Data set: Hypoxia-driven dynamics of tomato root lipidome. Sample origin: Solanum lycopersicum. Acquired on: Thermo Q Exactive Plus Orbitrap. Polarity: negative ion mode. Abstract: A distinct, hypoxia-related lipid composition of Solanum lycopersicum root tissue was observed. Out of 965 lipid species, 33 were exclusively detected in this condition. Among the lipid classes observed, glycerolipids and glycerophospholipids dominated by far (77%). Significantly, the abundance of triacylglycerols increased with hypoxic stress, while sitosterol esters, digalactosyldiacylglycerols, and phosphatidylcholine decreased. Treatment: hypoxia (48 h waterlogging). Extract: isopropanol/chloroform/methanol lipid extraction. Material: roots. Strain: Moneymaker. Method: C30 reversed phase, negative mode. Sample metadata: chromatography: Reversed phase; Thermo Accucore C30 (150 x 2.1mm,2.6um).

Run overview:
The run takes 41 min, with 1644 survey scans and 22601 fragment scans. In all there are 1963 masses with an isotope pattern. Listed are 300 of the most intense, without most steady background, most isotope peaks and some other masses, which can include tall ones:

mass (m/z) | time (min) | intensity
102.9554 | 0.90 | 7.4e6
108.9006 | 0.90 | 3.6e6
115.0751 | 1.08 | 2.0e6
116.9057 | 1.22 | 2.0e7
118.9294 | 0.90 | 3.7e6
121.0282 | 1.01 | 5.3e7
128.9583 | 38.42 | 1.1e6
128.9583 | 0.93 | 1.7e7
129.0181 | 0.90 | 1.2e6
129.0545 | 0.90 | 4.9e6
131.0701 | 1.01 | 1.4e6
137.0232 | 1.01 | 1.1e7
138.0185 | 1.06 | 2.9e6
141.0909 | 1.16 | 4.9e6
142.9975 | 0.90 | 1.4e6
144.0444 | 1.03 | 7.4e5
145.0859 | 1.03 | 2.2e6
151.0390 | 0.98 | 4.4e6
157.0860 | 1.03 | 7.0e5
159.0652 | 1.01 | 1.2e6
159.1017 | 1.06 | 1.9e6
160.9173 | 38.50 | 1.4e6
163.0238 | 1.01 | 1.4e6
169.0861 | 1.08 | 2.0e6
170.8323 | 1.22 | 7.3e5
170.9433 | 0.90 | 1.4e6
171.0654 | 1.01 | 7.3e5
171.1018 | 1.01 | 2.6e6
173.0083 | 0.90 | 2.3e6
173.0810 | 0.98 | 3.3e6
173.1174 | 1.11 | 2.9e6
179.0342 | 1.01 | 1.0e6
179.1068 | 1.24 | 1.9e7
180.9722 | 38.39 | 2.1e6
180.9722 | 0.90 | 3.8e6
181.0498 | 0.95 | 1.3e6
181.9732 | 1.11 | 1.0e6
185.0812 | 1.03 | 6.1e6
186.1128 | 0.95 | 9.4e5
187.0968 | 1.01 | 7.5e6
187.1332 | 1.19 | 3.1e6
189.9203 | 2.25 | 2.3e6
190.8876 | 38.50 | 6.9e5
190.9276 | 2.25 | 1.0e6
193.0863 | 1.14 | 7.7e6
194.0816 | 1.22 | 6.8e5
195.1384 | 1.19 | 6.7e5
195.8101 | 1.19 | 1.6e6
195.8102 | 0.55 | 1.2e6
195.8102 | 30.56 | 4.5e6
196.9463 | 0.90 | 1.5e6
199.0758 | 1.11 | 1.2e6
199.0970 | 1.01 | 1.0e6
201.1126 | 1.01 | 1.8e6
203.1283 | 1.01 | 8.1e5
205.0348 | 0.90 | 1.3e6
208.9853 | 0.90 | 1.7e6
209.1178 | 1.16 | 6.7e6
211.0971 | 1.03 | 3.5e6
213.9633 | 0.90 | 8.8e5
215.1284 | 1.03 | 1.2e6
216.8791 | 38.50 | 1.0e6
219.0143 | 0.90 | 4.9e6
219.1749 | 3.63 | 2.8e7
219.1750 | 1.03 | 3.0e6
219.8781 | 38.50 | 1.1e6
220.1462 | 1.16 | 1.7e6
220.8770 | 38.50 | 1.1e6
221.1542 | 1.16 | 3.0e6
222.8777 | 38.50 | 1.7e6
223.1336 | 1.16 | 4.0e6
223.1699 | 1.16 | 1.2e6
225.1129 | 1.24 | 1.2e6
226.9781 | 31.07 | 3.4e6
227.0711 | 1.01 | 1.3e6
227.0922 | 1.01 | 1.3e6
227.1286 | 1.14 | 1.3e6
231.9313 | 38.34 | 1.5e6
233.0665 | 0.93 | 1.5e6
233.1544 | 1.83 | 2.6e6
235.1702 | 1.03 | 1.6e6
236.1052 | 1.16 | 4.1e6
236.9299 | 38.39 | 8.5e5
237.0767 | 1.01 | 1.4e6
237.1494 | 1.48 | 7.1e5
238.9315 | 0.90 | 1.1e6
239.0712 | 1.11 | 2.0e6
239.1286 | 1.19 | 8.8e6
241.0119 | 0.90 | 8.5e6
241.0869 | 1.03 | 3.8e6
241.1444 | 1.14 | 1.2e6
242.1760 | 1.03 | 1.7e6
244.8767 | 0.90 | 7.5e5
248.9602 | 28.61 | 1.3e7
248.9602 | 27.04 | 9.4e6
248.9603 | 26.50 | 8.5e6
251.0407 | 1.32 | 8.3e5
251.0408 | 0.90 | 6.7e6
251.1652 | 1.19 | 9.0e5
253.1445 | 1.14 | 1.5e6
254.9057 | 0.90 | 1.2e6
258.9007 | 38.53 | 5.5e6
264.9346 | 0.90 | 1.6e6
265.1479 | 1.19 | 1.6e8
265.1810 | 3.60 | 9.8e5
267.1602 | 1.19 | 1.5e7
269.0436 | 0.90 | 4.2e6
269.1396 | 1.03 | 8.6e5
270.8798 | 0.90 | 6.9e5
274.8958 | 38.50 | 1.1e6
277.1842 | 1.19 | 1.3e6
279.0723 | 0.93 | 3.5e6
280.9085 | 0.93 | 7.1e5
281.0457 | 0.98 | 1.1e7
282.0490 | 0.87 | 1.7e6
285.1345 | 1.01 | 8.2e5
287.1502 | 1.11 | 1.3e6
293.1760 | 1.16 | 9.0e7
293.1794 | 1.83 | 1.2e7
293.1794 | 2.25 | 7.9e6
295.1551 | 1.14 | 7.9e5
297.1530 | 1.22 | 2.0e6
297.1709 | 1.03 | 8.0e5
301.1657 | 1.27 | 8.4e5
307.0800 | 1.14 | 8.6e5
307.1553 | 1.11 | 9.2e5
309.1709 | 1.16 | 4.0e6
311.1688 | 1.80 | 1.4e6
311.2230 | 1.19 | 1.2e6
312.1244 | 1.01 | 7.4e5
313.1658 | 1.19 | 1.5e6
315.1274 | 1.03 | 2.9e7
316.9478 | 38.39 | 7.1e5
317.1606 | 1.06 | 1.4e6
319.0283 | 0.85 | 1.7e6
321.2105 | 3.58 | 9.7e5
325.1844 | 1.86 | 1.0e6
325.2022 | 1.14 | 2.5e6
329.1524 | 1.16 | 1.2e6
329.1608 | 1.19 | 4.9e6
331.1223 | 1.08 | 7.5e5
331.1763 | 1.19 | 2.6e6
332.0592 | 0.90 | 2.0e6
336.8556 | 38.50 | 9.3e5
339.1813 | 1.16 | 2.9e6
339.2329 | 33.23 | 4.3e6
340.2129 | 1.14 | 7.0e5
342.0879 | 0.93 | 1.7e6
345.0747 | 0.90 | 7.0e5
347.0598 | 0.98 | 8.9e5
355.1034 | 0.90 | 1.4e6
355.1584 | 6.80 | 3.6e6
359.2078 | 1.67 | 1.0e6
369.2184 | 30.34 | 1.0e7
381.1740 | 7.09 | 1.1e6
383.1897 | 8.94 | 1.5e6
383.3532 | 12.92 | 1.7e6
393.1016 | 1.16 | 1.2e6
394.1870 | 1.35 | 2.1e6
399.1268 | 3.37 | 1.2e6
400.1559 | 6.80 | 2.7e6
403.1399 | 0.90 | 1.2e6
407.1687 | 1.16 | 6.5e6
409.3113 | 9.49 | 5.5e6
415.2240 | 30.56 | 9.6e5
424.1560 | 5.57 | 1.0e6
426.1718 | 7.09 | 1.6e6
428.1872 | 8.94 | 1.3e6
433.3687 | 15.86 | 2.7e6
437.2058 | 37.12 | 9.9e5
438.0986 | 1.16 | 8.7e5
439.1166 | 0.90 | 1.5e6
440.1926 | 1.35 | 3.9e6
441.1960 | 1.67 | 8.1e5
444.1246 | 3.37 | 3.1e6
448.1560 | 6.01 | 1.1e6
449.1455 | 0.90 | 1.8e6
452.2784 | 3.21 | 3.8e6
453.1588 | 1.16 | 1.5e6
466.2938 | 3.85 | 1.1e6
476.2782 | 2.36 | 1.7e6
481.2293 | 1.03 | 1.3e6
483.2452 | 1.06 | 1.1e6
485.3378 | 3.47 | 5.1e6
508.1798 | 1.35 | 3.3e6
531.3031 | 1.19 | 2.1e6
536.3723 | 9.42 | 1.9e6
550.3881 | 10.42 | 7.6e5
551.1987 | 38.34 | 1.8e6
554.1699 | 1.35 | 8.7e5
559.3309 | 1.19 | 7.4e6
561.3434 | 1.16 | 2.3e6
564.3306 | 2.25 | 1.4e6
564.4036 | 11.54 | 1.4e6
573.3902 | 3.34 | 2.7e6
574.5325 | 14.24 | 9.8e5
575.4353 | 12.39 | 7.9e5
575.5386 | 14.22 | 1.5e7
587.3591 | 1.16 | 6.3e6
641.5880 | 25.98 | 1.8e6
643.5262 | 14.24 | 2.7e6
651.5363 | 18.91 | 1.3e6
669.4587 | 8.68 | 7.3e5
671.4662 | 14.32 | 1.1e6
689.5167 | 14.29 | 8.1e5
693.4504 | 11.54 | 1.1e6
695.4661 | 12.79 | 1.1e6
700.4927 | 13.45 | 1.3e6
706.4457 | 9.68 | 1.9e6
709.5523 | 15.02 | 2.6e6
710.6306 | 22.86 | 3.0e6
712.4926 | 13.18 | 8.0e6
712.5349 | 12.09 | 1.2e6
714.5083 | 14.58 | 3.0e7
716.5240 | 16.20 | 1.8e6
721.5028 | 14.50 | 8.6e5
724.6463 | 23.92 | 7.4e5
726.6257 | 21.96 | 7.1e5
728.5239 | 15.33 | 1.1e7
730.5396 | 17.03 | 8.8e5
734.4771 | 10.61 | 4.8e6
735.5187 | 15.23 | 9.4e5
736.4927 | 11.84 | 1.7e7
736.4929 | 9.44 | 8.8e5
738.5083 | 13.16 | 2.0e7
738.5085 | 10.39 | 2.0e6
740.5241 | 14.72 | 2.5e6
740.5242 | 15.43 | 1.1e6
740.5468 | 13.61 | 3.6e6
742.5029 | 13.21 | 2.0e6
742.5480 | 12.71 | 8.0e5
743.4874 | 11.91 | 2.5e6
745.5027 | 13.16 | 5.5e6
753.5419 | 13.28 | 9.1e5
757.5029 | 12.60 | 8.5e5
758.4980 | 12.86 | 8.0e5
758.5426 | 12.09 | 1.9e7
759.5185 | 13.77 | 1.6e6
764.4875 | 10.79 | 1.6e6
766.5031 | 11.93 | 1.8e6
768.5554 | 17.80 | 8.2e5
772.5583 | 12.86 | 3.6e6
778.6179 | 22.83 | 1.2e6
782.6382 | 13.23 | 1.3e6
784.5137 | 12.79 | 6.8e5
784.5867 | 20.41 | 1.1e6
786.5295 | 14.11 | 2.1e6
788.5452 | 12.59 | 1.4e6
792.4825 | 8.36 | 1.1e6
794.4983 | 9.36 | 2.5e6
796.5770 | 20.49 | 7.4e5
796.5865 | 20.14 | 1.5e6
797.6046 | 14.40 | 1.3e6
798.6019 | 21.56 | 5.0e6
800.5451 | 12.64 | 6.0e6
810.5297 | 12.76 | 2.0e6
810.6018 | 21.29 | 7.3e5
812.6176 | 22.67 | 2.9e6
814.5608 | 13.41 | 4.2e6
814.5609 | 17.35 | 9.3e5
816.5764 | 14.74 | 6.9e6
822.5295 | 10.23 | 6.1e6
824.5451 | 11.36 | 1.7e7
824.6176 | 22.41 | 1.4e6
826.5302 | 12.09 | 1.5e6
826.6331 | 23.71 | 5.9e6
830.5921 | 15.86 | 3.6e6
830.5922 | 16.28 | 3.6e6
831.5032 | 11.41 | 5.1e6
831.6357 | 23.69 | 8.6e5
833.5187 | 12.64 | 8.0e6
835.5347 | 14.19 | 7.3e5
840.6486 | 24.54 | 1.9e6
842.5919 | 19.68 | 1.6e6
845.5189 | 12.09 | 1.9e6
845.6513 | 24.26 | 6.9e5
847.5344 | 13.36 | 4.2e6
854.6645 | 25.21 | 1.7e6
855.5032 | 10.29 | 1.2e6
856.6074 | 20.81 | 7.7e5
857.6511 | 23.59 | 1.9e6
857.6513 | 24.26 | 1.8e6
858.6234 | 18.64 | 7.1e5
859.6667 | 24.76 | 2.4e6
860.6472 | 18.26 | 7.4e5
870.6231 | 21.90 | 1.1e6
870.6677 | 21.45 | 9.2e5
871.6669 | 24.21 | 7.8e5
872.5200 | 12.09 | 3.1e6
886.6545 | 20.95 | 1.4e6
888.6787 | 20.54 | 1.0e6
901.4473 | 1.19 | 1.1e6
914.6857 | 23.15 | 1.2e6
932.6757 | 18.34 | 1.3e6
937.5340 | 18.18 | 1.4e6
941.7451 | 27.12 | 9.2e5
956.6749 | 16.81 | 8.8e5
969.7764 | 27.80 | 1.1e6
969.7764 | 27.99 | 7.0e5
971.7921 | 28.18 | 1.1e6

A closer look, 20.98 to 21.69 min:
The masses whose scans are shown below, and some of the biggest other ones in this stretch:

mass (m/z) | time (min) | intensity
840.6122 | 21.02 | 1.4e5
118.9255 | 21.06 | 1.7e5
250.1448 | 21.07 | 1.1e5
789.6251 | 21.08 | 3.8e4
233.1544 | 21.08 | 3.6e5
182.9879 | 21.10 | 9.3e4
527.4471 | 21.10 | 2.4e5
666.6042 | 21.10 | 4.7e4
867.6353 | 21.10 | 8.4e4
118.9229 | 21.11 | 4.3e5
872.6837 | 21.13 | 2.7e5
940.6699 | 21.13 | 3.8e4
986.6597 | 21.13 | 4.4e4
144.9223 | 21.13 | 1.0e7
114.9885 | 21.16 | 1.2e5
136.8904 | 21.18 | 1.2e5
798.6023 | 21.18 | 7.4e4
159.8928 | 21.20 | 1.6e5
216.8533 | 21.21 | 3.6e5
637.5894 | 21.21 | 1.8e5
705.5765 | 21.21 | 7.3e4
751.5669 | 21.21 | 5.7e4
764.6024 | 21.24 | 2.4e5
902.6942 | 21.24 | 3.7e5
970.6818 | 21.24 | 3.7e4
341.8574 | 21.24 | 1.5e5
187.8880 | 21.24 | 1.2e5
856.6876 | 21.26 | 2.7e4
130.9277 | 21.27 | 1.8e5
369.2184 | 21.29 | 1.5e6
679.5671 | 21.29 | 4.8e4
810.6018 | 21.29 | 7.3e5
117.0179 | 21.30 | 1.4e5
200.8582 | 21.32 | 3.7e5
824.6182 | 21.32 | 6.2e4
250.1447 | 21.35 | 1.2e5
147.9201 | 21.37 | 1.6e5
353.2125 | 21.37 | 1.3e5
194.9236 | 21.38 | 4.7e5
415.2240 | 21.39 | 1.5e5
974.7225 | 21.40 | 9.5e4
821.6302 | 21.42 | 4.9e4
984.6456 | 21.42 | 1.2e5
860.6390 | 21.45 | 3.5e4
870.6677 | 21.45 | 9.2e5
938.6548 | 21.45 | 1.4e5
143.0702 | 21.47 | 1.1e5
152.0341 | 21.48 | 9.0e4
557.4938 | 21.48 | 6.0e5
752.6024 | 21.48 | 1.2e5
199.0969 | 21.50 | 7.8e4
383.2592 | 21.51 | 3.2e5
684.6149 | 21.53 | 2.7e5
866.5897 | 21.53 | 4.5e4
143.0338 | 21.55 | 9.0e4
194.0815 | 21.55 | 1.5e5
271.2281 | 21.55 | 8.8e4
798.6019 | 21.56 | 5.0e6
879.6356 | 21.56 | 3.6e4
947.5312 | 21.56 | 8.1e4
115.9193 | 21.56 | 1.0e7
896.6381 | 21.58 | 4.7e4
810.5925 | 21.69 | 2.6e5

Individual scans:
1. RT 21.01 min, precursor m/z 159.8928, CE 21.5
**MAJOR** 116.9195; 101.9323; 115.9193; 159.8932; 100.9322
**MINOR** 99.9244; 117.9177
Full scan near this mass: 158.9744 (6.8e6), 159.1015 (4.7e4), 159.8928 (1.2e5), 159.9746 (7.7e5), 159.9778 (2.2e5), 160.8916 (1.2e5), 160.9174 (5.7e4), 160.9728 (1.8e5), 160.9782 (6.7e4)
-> Reads as inorganic or metal-containing ion. The spectrum may be mixed.

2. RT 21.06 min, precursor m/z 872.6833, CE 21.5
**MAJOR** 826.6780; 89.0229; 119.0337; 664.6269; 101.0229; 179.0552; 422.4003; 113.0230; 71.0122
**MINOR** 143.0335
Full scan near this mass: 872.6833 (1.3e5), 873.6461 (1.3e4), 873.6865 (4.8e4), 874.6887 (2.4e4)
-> The ion is C49H94NO11-.

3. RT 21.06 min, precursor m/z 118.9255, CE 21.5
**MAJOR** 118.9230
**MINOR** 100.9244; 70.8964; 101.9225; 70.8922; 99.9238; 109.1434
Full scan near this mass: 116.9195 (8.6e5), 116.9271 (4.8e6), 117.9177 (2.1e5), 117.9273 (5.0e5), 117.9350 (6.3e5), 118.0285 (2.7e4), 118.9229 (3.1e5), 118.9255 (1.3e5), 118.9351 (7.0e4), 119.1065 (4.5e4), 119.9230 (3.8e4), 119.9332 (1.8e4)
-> Reads as inorganic or metal-containing ion.

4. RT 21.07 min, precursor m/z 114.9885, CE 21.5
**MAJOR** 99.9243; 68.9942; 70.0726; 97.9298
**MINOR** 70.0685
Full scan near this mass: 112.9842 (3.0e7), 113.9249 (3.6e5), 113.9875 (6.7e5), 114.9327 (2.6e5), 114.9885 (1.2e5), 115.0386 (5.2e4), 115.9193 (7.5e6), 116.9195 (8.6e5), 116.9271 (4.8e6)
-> Reads as inorganic or metal-containing ion. A better scan would help confirm this. The spectrum may be mixed.

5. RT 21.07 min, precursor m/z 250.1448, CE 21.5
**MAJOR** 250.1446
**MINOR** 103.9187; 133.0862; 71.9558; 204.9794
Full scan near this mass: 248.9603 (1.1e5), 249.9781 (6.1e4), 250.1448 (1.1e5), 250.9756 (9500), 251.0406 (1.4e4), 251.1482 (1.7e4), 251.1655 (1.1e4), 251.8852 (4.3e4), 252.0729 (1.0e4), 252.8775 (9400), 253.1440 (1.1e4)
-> Reads as inorganic or metal-containing ion. A better scan would help confirm this.

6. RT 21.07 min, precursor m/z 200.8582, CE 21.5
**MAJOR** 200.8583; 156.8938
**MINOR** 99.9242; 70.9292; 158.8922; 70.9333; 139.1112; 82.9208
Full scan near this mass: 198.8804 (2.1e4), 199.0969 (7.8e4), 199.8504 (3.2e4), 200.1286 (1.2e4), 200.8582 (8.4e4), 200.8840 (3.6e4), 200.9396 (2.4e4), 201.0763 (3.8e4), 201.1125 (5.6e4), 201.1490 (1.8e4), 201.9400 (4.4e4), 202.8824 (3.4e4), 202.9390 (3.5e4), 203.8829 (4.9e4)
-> Reads as inorganic or metal-containing ion. The spectrum may be mixed.

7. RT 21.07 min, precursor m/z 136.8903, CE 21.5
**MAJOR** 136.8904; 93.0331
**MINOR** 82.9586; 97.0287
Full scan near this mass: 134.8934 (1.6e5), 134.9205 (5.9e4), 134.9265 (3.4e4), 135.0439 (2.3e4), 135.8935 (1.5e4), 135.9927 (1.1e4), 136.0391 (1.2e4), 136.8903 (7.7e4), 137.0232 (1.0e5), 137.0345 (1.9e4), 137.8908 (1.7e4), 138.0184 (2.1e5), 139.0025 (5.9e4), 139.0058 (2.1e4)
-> Reads as inorganic or metal-containing ion. A better scan would help confirm this. The spectrum may be mixed.

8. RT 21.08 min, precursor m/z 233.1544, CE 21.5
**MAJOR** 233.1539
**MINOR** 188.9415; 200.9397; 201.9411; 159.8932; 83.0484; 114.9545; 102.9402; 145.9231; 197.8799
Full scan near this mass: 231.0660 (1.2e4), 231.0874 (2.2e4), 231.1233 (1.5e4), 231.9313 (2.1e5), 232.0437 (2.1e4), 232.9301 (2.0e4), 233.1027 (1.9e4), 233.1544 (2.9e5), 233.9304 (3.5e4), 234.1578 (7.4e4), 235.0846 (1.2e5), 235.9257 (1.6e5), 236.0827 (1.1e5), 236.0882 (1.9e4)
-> Reads as inorganic or metal-containing ion.

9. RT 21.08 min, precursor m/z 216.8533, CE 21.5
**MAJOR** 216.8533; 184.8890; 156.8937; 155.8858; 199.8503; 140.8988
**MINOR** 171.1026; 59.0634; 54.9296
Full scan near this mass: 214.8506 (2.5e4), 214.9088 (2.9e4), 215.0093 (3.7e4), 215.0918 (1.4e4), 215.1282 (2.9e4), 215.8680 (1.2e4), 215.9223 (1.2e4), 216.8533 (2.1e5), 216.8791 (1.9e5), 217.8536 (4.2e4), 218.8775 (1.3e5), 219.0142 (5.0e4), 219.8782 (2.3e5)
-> Reads as inorganic or metal-containing ion.

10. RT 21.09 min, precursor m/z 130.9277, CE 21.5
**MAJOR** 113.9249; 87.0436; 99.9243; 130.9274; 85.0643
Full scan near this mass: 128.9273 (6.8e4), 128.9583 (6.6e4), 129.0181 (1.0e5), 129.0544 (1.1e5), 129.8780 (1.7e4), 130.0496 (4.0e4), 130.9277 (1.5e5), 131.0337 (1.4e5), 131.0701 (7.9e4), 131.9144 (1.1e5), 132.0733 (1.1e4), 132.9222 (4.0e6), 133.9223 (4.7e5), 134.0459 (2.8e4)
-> Reads as inorganic or metal-containing ion. The spectrum may be mixed.

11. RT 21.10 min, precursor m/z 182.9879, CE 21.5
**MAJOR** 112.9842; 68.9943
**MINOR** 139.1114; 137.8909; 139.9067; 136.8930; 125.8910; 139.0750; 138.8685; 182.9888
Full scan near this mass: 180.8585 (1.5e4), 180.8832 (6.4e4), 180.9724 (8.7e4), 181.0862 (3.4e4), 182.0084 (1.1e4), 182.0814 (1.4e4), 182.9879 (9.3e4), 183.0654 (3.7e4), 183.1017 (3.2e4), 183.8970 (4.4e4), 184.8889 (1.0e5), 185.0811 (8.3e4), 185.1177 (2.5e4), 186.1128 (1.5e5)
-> Reads as inorganic or metal-containing ion.

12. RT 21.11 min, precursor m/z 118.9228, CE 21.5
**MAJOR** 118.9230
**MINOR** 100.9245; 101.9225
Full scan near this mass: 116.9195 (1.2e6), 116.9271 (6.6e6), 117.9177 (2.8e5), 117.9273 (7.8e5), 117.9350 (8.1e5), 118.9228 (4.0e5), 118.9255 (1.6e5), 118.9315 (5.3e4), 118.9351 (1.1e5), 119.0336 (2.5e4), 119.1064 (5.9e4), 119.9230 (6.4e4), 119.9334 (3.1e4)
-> Reads as inorganic or metal-containing ion. A better scan would help confirm this. The spectrum may be mixed.

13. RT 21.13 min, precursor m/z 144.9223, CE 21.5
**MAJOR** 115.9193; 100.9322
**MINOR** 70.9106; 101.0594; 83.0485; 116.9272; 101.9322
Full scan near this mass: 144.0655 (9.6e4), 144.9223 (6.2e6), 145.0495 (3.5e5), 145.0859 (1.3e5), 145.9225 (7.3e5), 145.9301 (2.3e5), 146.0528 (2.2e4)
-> Reads as inorganic or metal-containing ion.

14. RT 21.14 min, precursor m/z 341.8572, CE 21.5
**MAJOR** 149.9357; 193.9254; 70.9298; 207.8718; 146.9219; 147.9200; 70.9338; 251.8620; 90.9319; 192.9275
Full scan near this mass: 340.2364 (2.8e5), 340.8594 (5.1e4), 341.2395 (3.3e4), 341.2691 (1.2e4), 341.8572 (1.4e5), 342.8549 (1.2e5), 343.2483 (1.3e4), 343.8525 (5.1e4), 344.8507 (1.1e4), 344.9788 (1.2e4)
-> Reads as inorganic or metal-containing ion.

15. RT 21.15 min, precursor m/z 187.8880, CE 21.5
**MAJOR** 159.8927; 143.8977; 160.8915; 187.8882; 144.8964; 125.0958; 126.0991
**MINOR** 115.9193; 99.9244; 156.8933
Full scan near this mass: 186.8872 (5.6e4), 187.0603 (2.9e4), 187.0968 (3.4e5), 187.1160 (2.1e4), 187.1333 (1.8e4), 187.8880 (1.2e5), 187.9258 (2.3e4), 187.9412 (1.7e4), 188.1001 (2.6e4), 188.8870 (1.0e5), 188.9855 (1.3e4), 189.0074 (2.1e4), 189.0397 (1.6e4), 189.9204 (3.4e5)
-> Reads as inorganic or metal-containing ion.

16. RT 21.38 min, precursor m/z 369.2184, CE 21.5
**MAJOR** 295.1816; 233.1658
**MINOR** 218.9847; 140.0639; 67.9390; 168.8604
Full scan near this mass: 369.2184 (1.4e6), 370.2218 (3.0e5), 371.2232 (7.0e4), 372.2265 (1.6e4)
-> Ion formula probably C22H29N2O3-. A better scan would help confirm this.
Fragment ions:
  295.1816: C19H23N2O-
  233.1658: C14H21N2O-

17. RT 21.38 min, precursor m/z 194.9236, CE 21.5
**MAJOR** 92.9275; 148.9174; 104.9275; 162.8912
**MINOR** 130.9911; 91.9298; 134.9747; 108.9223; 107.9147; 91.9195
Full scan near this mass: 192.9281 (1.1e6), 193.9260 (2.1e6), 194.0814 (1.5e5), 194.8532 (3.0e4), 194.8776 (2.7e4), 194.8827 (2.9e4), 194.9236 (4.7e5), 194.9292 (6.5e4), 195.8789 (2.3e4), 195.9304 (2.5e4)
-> Reads as inorganic or metal-containing ion.

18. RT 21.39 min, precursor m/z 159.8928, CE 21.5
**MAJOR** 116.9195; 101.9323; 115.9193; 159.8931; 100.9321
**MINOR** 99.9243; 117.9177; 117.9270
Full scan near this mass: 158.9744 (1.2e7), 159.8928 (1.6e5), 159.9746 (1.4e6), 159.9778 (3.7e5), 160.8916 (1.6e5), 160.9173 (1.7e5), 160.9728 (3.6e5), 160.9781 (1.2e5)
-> Reads as inorganic or metal-containing ion. The spectrum may be mixed.

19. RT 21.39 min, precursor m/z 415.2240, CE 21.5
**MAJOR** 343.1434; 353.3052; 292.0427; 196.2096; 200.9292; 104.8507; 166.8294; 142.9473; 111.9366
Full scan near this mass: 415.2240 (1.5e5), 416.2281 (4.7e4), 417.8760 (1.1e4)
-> Ion formula probably C23H31N2O5-. Some main peaks are unassigned, so the spectrum may be mixed.

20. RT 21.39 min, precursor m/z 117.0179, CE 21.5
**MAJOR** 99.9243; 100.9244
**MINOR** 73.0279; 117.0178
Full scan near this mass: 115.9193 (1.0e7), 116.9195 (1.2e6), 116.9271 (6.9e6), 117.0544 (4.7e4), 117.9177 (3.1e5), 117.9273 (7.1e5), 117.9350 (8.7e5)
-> Reads as inorganic or metal-containing ion. The spectrum may be mixed.

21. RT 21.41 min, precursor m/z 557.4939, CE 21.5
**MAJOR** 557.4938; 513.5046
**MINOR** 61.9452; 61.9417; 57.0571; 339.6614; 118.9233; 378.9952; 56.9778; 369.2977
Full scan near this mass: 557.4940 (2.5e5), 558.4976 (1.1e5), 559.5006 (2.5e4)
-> C37H65O3-; most likely C37H66O3 as [M-H]-. No structure assigned.
Fragment ions:
  557.4938: C37H65O3- (precursor)
  513.5046: C36H65O-

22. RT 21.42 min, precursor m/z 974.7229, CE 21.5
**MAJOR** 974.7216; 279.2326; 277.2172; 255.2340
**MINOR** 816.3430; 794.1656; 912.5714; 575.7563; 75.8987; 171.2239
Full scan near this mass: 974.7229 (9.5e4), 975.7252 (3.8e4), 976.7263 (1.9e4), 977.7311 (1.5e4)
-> C57H101NO9P-; most likely C57H102NO9P as [M-H]-. No structure assigned. Class: Glycerophospholipids.
Fragment ions:
  974.7216: C57H101NO9P- (precursor)
  279.2326: C18H31O2-
  277.2172: C18H29O2-

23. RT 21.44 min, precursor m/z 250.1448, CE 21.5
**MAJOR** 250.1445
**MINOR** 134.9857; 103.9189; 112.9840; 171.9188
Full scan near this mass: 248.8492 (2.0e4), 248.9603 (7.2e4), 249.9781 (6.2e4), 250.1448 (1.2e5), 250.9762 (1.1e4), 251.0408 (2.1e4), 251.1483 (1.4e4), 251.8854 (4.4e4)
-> Reads as inorganic or metal-containing ion. A better scan would help confirm this.

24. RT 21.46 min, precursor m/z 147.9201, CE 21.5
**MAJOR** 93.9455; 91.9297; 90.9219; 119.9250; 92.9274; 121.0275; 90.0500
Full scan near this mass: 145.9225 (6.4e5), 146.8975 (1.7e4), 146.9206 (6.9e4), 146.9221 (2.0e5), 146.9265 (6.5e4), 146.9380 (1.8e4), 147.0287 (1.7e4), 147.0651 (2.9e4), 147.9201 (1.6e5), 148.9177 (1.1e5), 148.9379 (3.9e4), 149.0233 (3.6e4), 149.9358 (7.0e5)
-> Reads as inorganic or metal-containing ion.

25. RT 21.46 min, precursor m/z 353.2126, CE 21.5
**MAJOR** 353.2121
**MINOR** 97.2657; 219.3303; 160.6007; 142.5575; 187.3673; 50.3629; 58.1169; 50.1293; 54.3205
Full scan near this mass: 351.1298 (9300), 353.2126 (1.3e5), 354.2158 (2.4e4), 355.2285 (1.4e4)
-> Ion formula probably C23H29O3-. A better scan would help confirm this.

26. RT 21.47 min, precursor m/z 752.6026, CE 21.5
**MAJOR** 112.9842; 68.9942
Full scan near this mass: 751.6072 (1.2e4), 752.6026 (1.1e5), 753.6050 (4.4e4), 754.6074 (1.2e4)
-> Ion formula probably C42H83NNaO8-. Another ion of the same compound would help confirm this.

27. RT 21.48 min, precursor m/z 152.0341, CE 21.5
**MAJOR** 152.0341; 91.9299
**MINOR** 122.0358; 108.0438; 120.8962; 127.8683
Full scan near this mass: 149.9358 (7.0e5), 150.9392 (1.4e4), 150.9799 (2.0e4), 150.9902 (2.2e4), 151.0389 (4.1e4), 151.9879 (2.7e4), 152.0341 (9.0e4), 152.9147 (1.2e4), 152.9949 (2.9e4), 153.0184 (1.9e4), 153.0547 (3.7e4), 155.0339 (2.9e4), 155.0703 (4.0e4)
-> Reads as inorganic or metal-containing ion. A better scan would help confirm this.

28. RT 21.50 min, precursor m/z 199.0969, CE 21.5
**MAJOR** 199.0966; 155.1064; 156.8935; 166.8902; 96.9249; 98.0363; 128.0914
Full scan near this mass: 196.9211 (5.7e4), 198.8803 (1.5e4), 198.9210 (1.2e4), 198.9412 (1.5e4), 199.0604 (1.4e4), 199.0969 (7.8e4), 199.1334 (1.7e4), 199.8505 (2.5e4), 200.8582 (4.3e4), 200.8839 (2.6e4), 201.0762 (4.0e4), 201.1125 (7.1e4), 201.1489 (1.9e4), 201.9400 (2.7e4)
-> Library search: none. No confident formula. Losses from the precursor: CO2 to 155.1064.

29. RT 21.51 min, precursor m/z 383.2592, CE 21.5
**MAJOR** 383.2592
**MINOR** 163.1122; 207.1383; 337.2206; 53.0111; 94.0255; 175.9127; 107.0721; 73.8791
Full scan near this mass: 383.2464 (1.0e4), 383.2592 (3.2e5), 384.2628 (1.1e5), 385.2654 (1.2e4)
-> The ion is C25H35O3-. A better scan would help confirm this.

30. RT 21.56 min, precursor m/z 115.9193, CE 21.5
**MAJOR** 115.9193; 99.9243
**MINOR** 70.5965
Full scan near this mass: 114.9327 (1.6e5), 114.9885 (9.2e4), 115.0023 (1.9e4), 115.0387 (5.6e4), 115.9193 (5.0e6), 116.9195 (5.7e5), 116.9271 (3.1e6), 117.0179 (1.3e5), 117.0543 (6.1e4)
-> Reads as inorganic or metal-containing ion. A better scan would help confirm this.

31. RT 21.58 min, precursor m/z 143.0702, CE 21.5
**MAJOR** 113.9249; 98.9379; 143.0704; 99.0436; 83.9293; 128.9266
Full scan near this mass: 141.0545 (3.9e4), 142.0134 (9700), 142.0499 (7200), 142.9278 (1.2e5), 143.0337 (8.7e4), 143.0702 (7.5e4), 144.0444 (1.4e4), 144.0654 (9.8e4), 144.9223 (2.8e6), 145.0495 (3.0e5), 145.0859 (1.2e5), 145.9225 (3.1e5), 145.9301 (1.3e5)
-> Reads as inorganic or metal-containing ion. A better scan would help confirm this. The spectrum may be mixed.

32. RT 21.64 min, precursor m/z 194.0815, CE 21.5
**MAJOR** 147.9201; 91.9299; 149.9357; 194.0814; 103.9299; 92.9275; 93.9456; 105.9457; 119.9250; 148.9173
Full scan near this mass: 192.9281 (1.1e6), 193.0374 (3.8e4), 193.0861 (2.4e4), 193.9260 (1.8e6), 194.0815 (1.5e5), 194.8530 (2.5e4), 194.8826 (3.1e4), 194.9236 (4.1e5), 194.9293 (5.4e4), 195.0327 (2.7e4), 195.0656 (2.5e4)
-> Reads as inorganic or metal-containing ion. The spectrum may be mixed.

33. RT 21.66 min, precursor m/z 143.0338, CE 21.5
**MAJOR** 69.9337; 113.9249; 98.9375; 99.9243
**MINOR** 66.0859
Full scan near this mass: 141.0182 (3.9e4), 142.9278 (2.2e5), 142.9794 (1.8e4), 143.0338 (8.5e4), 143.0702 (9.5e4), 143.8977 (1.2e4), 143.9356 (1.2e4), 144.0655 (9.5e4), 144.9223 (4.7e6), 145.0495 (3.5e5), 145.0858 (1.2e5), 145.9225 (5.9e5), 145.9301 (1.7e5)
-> Reads as inorganic or metal-containing ion. A better scan would help confirm this. The spectrum may be mixed.

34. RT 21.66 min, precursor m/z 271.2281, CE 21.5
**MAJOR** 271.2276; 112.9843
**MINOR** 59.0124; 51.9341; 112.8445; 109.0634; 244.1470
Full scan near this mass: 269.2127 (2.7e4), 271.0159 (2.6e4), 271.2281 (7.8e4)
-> Ion formula probably C16H31O3-. A better scan would help confirm this.

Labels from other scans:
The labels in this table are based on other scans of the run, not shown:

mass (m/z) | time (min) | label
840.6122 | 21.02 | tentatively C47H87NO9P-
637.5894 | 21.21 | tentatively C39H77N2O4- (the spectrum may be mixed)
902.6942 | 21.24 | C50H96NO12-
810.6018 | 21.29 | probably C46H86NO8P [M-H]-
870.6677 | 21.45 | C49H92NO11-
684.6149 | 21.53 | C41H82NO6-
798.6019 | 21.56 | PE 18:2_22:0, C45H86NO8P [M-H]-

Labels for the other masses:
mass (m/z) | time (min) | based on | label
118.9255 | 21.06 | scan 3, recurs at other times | probably an inorganic or metal-containing ion (perhaps background, or a peak's tail)
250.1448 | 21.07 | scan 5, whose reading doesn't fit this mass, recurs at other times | not assigned (perhaps background, or a peak's tail)
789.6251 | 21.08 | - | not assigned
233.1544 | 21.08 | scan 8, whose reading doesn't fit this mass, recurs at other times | not assigned (perhaps background, or a peak's tail)
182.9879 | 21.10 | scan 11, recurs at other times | probably an inorganic or metal-containing ion (perhaps background, or a peak's tail)
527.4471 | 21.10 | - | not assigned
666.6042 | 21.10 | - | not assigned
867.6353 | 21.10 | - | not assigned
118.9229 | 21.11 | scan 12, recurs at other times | probably an inorganic or metal-containing ion (perhaps background, or a peak's tail)
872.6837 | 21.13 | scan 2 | probably C49H94NO11-
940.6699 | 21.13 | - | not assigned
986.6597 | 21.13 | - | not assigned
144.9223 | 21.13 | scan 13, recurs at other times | probably an inorganic or metal-containing ion (perhaps background, or a peak's tail)
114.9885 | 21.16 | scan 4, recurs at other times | probably an inorganic or metal-containing ion (perhaps background, or a peak's tail)
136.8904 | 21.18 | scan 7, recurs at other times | probably an inorganic or metal-containing ion (perhaps background, or a peak's tail)
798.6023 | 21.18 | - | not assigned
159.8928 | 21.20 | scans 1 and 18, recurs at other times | probably an inorganic or metal-containing ion (perhaps background, or a peak's tail)
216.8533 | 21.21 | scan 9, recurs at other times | probably an inorganic or metal-containing ion (perhaps background, or a peak's tail)
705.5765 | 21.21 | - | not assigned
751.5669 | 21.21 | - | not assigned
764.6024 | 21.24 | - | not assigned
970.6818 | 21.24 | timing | probably [M+HCOO+HCOONa]- of the molecule that gives 902.6942 (C49H95NO10)
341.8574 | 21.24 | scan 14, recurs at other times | probably an inorganic or metal-containing ion (perhaps background, or a peak's tail)
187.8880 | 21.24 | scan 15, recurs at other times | probably an inorganic or metal-containing ion (perhaps background, or a peak's tail)
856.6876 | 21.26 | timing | probably [M-H]- of the molecule that gives 902.6942 (C49H95NO10)
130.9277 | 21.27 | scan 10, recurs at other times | probably an inorganic or metal-containing ion (perhaps background, or a peak's tail)
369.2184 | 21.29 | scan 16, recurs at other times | tentatively C22H29N2O3- (perhaps background, or a peak's tail)
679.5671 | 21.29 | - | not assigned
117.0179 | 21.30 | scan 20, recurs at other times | probably an inorganic or metal-containing ion (perhaps background, or a peak's tail)
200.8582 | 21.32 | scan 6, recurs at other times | probably an inorganic or metal-containing ion (perhaps background, or a peak's tail)
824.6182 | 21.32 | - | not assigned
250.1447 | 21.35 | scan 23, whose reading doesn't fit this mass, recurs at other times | not assigned (perhaps background, or a peak's tail)
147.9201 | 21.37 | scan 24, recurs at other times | probably an inorganic or metal-containing ion (perhaps background, or a peak's tail)
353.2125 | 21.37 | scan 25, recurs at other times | tentatively C23H29O3- (perhaps background, or a peak's tail)
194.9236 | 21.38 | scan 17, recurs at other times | probably an inorganic or metal-containing ion (perhaps background, or a peak's tail)
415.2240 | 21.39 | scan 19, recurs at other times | tentatively C23H31N2O5- (the spectrum may be mixed) (perhaps background, or a peak's tail)
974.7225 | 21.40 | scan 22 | probably C57H102NO9P [M-H]-
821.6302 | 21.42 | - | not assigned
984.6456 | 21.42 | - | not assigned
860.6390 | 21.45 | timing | probably [M+Cl]- of the molecule that gives 870.6677 (C48H91NO9)
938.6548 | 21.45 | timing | probably [M+HCOO+HCOONa]- of the molecule that gives 870.6677 (C48H91NO9)
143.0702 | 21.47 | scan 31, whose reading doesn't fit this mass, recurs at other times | not assigned (perhaps background, or a peak's tail)
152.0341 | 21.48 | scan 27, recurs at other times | probably an inorganic or metal-containing ion (perhaps background, or a peak's tail)
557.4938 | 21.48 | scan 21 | probably C37H66O3 [M-H]-
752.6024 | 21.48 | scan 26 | tentatively C42H83NNaO8-
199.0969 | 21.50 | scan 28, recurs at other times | not assigned (perhaps background, or a peak's tail)
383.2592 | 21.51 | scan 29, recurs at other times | probably C25H35O3- (perhaps background, or a peak's tail)
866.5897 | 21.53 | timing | probably [M-H+HCOONa]- of the molecule that gives 798.6019 (PE 18:2_22:0)
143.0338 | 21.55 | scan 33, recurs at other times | probably an inorganic or metal-containing ion (perhaps background, or a peak's tail)
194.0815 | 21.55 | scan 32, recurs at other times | probably an inorganic or metal-containing ion (perhaps background, or a peak's tail)
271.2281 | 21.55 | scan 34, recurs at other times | tentatively C16H31O3- (perhaps background, or a peak's tail)
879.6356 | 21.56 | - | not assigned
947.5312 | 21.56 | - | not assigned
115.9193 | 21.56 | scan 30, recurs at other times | probably an inorganic or metal-containing ion (perhaps background, or a peak's tail)
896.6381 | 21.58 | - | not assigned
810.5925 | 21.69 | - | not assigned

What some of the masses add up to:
- At 21.24 min, 3 masses probably come from one molecule, C49H95NO10: 902.6942 [M+HCOO]-, 856.6876 [M-H]- and 970.6818 [M+HCOO+HCOONa]-.
- At 21.45 min, 3 masses probably come from one molecule, C48H91NO9: 870.6677 [M+HCOO]-, 860.6390 [M+Cl]- and 938.6548 [M+HCOO+HCOONa]-.
- At 21.56 min, 2 masses probably come from one molecule, PE 18:2_22:0 (C45H86NO8P): 798.6019 [M-H]- and 866.5897 [M-H+HCOONa]-.